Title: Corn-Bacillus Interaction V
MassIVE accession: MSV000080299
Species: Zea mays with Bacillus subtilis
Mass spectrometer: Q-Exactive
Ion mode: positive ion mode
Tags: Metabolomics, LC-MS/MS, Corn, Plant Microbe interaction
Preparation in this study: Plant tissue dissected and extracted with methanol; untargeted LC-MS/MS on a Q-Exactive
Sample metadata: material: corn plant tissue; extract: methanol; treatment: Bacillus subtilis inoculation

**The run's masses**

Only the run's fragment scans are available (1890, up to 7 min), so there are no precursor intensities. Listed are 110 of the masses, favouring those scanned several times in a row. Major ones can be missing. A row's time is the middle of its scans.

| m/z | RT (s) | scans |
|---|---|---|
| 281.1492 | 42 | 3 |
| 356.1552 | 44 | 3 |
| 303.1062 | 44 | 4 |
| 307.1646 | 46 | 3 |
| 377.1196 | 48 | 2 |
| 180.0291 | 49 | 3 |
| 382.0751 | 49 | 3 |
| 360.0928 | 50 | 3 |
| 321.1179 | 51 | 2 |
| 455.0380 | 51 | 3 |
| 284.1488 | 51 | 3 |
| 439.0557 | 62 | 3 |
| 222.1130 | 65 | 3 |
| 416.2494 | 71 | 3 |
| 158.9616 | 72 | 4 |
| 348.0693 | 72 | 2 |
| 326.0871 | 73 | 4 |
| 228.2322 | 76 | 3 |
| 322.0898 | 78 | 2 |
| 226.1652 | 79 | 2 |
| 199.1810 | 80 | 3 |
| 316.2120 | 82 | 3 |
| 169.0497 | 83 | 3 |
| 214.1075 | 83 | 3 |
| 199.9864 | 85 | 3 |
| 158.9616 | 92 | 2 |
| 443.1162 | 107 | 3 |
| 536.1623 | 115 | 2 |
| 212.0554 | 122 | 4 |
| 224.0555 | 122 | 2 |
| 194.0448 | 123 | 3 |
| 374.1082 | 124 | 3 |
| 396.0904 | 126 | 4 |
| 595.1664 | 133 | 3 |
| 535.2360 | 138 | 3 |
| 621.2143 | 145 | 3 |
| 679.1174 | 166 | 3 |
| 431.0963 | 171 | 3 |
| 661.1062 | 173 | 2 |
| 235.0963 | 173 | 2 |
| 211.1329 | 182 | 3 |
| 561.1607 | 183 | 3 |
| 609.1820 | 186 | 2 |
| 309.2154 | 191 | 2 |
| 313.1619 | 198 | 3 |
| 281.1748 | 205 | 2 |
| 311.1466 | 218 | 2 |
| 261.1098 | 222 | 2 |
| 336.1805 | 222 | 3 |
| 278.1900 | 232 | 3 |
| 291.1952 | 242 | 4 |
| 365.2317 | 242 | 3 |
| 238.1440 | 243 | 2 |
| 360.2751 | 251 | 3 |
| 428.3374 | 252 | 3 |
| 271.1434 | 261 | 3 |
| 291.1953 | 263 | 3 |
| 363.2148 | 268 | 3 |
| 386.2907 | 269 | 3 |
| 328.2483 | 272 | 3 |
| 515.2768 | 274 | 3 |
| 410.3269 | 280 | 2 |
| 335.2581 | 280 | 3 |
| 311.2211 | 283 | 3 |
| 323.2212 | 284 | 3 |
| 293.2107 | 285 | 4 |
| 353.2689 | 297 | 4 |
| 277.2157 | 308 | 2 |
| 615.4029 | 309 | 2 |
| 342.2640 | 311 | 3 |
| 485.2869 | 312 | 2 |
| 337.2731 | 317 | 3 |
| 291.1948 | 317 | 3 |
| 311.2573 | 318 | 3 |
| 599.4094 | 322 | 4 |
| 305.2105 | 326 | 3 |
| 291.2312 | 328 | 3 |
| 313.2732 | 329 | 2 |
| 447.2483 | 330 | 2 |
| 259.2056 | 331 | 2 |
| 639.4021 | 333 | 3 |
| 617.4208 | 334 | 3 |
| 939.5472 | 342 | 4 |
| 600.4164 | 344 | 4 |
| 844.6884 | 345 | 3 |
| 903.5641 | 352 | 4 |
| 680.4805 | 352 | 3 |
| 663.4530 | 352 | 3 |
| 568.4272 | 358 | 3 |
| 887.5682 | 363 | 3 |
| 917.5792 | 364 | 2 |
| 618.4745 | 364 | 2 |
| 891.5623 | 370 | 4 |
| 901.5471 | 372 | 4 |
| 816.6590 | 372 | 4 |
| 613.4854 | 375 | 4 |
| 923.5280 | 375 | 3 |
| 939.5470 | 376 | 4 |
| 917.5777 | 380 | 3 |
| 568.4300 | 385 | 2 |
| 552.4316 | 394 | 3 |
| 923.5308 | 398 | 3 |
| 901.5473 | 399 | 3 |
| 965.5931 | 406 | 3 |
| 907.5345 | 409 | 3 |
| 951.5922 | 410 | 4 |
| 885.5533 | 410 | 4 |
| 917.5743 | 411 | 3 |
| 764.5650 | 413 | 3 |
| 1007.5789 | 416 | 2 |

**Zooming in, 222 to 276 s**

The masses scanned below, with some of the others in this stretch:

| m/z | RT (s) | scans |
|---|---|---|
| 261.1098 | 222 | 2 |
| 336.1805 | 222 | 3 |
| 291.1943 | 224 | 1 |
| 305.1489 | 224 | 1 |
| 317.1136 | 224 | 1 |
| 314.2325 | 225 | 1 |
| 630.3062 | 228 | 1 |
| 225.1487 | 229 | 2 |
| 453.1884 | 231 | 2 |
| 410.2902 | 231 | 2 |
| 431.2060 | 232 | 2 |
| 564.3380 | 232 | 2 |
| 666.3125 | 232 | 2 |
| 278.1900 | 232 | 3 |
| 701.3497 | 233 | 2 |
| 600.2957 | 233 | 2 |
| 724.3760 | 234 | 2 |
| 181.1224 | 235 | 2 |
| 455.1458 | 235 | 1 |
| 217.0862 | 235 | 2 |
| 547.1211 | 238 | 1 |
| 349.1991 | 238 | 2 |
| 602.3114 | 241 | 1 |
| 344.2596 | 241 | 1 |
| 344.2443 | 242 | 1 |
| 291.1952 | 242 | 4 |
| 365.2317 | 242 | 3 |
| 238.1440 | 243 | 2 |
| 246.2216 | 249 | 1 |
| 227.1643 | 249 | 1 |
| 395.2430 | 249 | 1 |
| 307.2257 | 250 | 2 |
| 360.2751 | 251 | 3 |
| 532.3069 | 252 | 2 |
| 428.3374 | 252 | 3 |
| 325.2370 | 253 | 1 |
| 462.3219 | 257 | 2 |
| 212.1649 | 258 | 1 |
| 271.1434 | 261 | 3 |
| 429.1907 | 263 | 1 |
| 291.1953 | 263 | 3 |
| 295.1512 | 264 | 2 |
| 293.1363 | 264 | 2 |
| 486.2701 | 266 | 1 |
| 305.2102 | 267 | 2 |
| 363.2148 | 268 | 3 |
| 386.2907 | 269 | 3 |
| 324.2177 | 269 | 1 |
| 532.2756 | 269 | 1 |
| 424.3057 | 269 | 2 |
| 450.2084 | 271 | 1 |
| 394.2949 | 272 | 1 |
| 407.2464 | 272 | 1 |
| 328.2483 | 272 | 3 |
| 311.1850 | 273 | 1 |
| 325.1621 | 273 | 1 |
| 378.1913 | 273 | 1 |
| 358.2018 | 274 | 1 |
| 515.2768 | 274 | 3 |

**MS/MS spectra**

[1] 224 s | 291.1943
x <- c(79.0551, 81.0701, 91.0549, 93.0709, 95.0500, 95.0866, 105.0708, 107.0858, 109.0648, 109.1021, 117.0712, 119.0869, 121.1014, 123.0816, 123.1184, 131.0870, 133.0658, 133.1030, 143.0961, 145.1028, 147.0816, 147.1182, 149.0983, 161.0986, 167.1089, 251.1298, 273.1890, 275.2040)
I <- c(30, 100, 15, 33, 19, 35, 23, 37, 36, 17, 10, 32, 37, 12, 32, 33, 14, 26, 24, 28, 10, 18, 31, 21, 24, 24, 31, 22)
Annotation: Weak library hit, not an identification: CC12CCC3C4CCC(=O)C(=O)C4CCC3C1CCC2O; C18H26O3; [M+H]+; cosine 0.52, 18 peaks. Ranked ion formulas (unconfirmed): C18H27O3+, score 0.25. By mass alone: 121.1014 C9H13+, 109.1021 C8H13+, 107.0858 C8H11+, 95.0866 C7H11+, 95.0500 C6H7O+, 93.0709 C7H9+, 91.0549 C7H7+, 81.0701 C6H9+, 79.0551 C6H7+.

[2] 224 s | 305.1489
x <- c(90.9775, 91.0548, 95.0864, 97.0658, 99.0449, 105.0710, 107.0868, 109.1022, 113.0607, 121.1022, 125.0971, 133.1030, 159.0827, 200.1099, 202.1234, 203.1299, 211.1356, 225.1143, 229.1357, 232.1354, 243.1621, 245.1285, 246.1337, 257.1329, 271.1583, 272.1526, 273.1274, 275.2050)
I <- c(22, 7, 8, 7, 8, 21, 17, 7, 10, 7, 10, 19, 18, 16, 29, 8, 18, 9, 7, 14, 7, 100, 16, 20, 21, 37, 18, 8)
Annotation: Ranked ion formulas (unconfirmed): C16H21N2O4+, score 0.16. Losses from the precursor: C2H4O2 to 245.1285. By mass alone: 125.0971 C8H13O+, 121.1022 C9H13+, 113.0607 C6H9O2+, 109.1022 C8H13+, 99.0449 C5H7O2+, 97.0658 C6H9O+, 95.0864 C7H11+, 91.0548 C7H7+.

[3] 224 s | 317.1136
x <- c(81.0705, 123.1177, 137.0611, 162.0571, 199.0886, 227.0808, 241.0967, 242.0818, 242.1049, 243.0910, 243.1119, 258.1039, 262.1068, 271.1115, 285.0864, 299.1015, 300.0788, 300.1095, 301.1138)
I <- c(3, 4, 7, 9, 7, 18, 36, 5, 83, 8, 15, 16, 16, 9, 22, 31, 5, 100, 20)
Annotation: Best ion formula, uncertain: C16H17N2O5+.
Peak assignments:
300.1095: C16H16N2O4+•
299.1015: C16H15N2O4+ (loss of H2O)
285.0864: C15H13N2O4+ (loss of CH4O)
262.1068: C14H16NO4+ (loss of C2HNO)
243.1119: C14H15N2O2+ (loss of C2H2O3)
242.1049: C14H14N2O2+•
242.0818: C14H12NO3+ (loss of C2H5NO2)
241.0967: C14H13N2O2+ (loss of C2H4O3)
227.0808: C13H11N2O2+ (loss of C3H6O3)
Possible structures for C16H16N2O5 [M+H]+ (probability):
COC(=O)c1c(C)nc(C)c(C(=O)OC)c1-c1ccc[n+]([O-])c1 (35%)
Streptoarylpyrazole A, COC(=O)C=Cc1ccc(-n2cc[n+]([O-])c(C)c2=O)c(OC)c1 (13%)
none of these (52%)

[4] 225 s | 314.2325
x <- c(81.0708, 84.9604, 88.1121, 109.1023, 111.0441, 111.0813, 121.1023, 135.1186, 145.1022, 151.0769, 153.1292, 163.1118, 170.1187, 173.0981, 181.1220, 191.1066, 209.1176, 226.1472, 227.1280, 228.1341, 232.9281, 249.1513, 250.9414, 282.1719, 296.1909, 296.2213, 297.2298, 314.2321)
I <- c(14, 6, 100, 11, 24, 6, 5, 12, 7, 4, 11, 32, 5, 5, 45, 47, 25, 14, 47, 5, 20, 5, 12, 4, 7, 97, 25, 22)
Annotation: Best ion formula, uncertain: C17H32NO4+.
Peak assignments:
314.2321: C17H32NO4+ (precursor)
296.2213: C17H30NO3+ (loss of H2O)
227.1280: C12H19O4+ (loss of C5H13N)
181.1220: C11H17O2+
163.1118: C11H15O+
145.1022: C11H13+
111.0813: C7H11O+
111.0441: C6H7O2+
88.1121: C5H14N+
81.0708: C6H9+

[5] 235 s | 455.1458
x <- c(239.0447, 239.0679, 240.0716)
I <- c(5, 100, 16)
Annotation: Ranked ion formulas (unconfirmed): C23H23N2O8+, score 0.16.

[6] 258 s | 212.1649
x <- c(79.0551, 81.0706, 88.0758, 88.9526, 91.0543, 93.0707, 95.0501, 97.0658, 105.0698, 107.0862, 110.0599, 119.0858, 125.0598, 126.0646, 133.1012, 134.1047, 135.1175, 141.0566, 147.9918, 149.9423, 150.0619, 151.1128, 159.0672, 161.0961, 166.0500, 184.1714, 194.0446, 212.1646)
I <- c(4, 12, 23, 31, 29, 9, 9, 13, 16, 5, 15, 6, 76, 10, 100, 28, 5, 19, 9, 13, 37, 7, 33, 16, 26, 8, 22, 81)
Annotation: Composition C12H22NO2+; not identified further.
Peak assignments:
212.1646: C12H22NO2+ (precursor)
151.1128: C10H15O+ (loss of C2H7NO)
135.1175: C10H15+ (loss of C2H7NO2)
133.1012: C10H13+
125.0598: C7H9O2+ (loss of C5H13N)
119.0858: C9H11+
107.0862: C8H11+
105.0698: C8H9+
97.0658: C6H9O+
95.0501: C6H7O+
93.0707: C7H9+
91.0543: C7H7+
81.0706: C6H9+
79.0551: C6H7+

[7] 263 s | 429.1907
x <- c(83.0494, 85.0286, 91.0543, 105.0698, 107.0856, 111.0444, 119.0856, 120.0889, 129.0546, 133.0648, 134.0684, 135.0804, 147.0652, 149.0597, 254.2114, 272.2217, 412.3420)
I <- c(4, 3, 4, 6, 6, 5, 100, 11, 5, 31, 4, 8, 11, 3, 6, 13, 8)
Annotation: Composition C24H29O7+; not identified further.
Peak assignments:
147.0652: C6H11O4+
135.0804: C9H11O+
133.0648: C9H9O+
129.0546: C6H9O3+
119.0856: C9H11+
111.0444: C6H7O2+
107.0856: C8H11+
105.0698: C8H9+
83.0494: C5H7O+

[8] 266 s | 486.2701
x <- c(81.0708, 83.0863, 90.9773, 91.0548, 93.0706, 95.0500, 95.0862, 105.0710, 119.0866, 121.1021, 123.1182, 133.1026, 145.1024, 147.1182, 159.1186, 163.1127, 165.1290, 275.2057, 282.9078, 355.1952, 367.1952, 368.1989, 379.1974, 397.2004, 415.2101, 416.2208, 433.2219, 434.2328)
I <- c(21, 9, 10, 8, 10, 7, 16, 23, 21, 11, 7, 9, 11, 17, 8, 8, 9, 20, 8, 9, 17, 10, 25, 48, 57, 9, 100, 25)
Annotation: Best ion formula, uncertain: C24H40NO9+.
Peak assignments:
434.2328: C24H34O7+•
433.2219: C24H33O7+ (loss of 2 H2O + NH3)
415.2101: C24H31O6+
397.2004: C24H29O5+
379.1974: C17H31O9+
367.1952: C16H31O9+
355.1952: C15H31O9+
163.1127: C11H15O+
121.1021: C9H13+
119.0866: C9H11+
95.0862: C7H11+
95.0500: C6H7O+
93.0706: C7H9+
91.0548: C7H7+
83.0863: C6H11+
81.0708: C6H9+

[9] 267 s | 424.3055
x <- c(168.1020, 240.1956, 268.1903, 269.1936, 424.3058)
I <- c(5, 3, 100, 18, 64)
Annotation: Ranked ion formulas (unconfirmed): C24H42NO5+, score 0.73. Under C24H42NO5+: assigned product ions: 268.1903 C15H26NO3+, 168.1020 C9H14NO2+.

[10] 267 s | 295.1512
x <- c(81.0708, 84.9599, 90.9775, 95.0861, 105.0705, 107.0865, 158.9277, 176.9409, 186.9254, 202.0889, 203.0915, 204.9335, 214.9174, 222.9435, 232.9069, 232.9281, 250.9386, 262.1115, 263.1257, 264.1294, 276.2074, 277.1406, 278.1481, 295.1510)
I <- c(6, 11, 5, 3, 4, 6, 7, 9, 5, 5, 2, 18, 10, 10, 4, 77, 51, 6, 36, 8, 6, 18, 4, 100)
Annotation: Ion C14H24NaO5+, likely [M+Na]+ of C14H24O5; structure open. Much of the strong signal is not assigned to this ion.

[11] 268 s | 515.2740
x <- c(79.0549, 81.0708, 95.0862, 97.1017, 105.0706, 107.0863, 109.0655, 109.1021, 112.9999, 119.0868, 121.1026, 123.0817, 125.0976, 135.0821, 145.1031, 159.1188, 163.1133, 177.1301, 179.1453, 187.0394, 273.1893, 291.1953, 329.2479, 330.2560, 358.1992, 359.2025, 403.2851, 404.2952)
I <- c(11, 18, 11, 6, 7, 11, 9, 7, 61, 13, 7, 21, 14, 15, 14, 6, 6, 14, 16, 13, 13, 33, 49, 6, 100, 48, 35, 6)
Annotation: By mass alone: 109.1021 C8H13+, 109.0655 C7H9O+, 107.0863 C8H11+, 105.0706 C8H9+, 97.1017 C7H13+, 95.0862 C7H11+, 81.0708 C6H9+, 79.0549 C6H7+.

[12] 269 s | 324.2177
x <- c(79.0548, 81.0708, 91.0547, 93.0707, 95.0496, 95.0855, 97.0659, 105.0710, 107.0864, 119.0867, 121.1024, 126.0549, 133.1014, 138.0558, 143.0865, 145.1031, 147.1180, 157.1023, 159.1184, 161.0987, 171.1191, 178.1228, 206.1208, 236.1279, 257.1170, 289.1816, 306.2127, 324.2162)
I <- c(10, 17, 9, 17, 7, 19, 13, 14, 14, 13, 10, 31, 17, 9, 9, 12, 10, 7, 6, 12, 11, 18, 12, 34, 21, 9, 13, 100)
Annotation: Best ion formula, uncertain: C18H30NO4+.
Peak assignments:
324.2162: C18H30NO4+ (precursor)
289.1816: C18H25O3+ (loss of H2O + NH3)
236.1279: C13H18NO3+ (loss of C5H12O)
178.1228: C11H16NO+
143.0865: C11H11+
138.0558: C7H8NO2+
133.1014: C10H13+
126.0549: C6H8NO2+
107.0864: C8H11+
97.0659: C6H9O+
95.0855: C7H11+
95.0496: C6H7O+
93.0707: C7H9+
91.0547: C7H7+
81.0708: C6H9+
79.0548: C6H7+

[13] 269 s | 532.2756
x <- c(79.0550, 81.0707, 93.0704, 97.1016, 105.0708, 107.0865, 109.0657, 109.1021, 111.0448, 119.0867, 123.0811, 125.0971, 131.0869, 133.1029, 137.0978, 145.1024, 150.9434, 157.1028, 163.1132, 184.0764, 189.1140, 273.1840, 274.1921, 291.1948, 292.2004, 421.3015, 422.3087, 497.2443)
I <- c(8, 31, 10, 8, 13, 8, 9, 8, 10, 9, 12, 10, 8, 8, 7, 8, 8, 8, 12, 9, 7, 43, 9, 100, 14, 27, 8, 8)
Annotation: By mass alone: 125.0971 C8H13O+, 123.0811 C8H11O+, 111.0448 C6H7O2+, 109.1021 C8H13+, 109.0657 C7H9O+, 107.0865 C8H11+, 105.0708 C8H9+, 97.1016 C7H13+, 93.0704 C7H9+, 81.0707 C6H9+, 79.0550 C6H7+.

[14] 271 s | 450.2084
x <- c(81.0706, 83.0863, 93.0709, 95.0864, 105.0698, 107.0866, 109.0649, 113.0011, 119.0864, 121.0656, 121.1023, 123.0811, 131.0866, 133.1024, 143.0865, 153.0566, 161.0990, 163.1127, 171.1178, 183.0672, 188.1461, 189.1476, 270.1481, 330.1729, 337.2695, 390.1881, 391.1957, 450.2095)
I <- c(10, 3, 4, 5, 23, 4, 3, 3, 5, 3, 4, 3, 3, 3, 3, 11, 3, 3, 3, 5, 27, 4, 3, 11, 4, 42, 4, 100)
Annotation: Losses from the precursor: C2H4O2 to 390.1881. By mass alone: 171.1178 C13H15+, 163.1127 C11H15O+, 143.0865 C11H11+, 131.0866 C10H11+, 123.0811 C8H11O+, 121.1023 C9H13+, 121.0656 C8H9O+, 119.0864 C9H11+, 107.0866 C8H11+, 105.0698 C8H9+, 95.0864 C7H11+, 93.0709 C7H9+, 83.0863 C6H11+, 81.0706 C6H9+.

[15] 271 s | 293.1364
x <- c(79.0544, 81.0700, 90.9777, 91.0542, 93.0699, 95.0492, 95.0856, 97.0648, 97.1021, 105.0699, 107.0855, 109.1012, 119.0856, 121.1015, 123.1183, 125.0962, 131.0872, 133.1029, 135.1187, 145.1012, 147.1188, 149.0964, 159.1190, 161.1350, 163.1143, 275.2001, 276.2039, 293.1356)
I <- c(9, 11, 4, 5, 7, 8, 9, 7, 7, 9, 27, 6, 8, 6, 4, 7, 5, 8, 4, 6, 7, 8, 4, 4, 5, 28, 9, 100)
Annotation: Best ion formula, uncertain: C14H22NaO5+. Another ion of the same compound would help confirm this.
Peak assignments:
293.1356: C14H22NaO5+ (precursor)
149.0964: C10H13O+
145.1012: C11H13+
125.0962: C8H13O+
121.1015: C9H13+
119.0856: C9H11+
109.1012: C8H13+
107.0855: C8H11+
105.0699: C8H9+
97.1021: C7H13+
97.0648: C6H9O+
95.0856: C7H11+
95.0492: C6H7O+
93.0699: C7H9+
91.0542: C7H7+
81.0700: C6H9+
79.0544: C6H7+

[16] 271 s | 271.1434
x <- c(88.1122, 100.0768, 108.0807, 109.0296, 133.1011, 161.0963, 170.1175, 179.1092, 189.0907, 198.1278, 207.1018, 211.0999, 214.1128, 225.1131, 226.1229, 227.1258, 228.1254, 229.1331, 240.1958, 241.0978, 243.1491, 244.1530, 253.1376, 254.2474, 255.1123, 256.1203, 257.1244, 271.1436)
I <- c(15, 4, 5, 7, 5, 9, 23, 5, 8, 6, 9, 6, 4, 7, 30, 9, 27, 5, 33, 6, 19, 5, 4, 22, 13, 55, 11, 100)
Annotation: Ion C16H19N2O2+, likely [M+H]+ of C16H18N2O2; structure open. This scan alone may not settle the call.
Peak assignments:
271.1436: C16H19N2O2+ (precursor)
256.1203: C15H16N2O2+•
255.1123: C15H15N2O2+ (loss of CH4)
243.1491: C15H19N2O+ (loss of CO)
241.0978: C14H13N2O2+ (loss of C2H6)
229.1331: C14H17N2O+ (loss of C2H2O)
228.1254: C14H16N2O+•
226.1229: C15H16NO+ (loss of CH3NO)
211.0999: C14H13NO+•
198.1278: C14H16N+ (loss of C2H3NO2)
189.0907: C12H13O2+ (loss of C4H6N2)
161.0963: C11H13O+
133.1011: C10H13+
108.0807: C7H10N+

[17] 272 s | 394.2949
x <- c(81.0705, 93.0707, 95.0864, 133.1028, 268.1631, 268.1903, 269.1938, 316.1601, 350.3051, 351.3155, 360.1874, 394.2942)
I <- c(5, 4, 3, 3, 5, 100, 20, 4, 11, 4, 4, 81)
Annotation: Best ion formula, uncertain: C23H40NO4+. This scan alone may not settle the call.
Peak assignments:
394.2942: C23H40NO4+ (precursor)
350.3051: C22H40NO2+ (loss of CO2)
268.1903: C15H26NO3+
81.0705: C6H9+

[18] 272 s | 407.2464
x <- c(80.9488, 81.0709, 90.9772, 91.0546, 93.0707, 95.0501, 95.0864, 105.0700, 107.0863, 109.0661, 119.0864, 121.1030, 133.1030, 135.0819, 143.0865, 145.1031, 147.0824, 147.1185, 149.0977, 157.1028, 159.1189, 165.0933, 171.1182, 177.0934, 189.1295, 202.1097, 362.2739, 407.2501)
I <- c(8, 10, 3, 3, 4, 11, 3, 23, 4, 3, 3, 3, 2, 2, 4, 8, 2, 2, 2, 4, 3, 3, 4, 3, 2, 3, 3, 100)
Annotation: By mass alone: 143.0865 C11H11+, 119.0864 C9H11+, 107.0863 C8H11+, 105.0700 C8H9+, 95.0864 C7H11+, 95.0501 C6H7O+, 93.0707 C7H9+, 91.0546 C7H7+, 81.0709 C6H9+.

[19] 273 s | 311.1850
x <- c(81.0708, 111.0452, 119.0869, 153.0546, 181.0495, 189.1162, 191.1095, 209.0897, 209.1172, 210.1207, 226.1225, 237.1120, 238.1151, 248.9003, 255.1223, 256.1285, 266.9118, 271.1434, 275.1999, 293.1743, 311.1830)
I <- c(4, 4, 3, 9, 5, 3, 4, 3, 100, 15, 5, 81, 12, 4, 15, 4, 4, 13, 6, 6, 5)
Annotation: Ion C17H27O5+, likely [M+H]+ of C17H26O5; structure open.
Peak assignments:
311.1830: C17H27O5+ (precursor)
293.1743: C17H25O4+ (loss of H2O)
255.1223: C13H19O5+ (loss of C4H8)
237.1120: C13H17O4+ (loss of C4H10O)
209.1172: C12H17O3+
181.0495: C9H9O4+
153.0546: C8H9O3+

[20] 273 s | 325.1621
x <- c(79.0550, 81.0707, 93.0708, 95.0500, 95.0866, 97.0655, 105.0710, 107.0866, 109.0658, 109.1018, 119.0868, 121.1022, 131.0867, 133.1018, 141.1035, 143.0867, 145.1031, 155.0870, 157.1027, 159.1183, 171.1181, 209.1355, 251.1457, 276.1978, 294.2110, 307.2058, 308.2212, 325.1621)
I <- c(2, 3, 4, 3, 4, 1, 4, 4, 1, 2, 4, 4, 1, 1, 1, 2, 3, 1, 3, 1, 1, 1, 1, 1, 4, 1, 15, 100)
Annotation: Best ion formula, uncertain: C15H26NaO6+. Another ion of the same compound would help confirm this.

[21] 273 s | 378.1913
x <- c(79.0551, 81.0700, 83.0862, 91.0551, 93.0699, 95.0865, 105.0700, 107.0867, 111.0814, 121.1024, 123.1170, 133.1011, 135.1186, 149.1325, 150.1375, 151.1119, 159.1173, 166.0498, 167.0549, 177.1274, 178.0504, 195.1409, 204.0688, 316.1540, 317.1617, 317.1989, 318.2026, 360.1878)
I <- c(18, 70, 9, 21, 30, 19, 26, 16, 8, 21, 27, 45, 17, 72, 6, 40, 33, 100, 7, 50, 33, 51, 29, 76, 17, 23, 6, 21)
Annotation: By mass alone: 159.1173 C12H15+, 149.1325 C11H17+, 133.1011 C10H13+, 123.1170 C9H15+, 111.0814 C7H11O+, 105.0700 C8H9+, 95.0865 C7H11+, 93.0699 C7H9+, 91.0551 C7H7+, 83.0862 C6H11+, 81.0700 C6H9+, 79.0551 C6H7+. Commonly read as 91.0551 (benzyl or tropylium), though other structures fit.

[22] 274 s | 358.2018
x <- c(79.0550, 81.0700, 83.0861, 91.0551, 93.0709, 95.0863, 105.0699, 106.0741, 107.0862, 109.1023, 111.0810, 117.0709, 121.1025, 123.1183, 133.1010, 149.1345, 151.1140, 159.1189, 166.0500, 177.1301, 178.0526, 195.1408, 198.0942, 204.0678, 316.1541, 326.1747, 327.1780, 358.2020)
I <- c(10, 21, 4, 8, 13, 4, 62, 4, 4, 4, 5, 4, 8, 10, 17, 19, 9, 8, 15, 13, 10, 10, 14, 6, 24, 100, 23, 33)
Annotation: Losses from the precursor: CH4O to 326.1747, C3H6 to 316.1541. By mass alone: 133.1010 C10H13+, 111.0810 C7H11O+, 105.0699 C8H9+, 93.0709 C7H9+, 91.0551 C7H7+, 81.0700 C6H9+, 79.0550 C6H7+.

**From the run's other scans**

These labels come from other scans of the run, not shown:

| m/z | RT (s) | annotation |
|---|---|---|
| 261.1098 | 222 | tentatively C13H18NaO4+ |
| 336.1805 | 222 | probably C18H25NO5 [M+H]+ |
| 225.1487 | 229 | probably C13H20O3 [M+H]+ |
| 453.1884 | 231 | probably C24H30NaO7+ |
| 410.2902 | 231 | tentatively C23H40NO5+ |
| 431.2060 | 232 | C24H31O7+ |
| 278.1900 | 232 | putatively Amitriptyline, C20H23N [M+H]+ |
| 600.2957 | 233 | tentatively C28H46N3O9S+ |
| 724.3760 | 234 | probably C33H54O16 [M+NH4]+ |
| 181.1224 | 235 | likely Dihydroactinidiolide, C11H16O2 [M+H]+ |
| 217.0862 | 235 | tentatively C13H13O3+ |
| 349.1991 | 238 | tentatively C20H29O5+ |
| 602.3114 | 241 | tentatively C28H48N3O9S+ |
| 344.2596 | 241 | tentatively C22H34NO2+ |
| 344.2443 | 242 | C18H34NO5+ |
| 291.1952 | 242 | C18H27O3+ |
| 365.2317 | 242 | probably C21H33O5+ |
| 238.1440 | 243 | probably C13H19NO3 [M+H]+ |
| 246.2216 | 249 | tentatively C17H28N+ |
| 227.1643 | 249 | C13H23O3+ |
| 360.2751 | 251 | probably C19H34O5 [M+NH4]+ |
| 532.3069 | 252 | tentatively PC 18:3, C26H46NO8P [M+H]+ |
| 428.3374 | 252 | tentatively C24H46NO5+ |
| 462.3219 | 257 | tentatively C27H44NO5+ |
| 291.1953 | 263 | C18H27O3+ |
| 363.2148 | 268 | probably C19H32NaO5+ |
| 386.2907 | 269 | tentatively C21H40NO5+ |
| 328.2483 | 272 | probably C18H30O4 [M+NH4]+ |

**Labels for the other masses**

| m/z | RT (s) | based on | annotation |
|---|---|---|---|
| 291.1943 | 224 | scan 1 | not assigned |
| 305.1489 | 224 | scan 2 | not assigned |
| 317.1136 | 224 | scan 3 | tentatively C16H17N2O5+ |
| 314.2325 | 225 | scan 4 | tentatively C17H32NO4+ |
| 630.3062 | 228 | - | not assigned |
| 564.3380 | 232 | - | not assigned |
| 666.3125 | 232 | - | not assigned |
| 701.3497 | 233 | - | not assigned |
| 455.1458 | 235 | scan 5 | not assigned |
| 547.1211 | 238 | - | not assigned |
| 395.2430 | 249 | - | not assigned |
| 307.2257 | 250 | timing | probably [M+H-2H2O]+ of the molecule that gives 360.2751 (C19H34O5) |
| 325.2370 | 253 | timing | probably [M+H-H2O]+ of the molecule that gives 360.2751 (C19H34O5) |
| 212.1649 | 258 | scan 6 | C12H22NO2+ |
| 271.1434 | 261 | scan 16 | probably C16H18N2O2 [M+H]+ |
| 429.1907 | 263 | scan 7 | C24H29O7+ |
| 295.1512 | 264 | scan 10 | probably C14H24O5 [M+Na]+ (the spectrum may be mixed) |
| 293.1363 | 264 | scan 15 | tentatively C14H22NaO5+ |
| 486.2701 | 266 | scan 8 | tentatively C24H40NO9+ |
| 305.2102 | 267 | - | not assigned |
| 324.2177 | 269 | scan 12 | tentatively C18H30NO4+ |
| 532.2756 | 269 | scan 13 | not assigned |
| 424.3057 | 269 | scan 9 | not assigned |
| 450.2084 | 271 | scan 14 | not assigned |
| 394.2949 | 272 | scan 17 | tentatively C23H40NO4+ |
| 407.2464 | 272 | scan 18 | not assigned |
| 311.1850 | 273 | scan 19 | probably C17H26O5 [M+H]+ |
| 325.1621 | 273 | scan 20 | tentatively C15H26NaO6+ |
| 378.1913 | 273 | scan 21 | not assigned |
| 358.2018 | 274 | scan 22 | not assigned |
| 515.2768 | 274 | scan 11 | not assigned |

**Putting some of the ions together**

- At 251 s, 3 masses probably come from one molecule, C19H34O5: 360.2751 [M+NH4]+, 325.2370 [M+H-H2O]+ and 307.2257 [M+H-2H2O]+.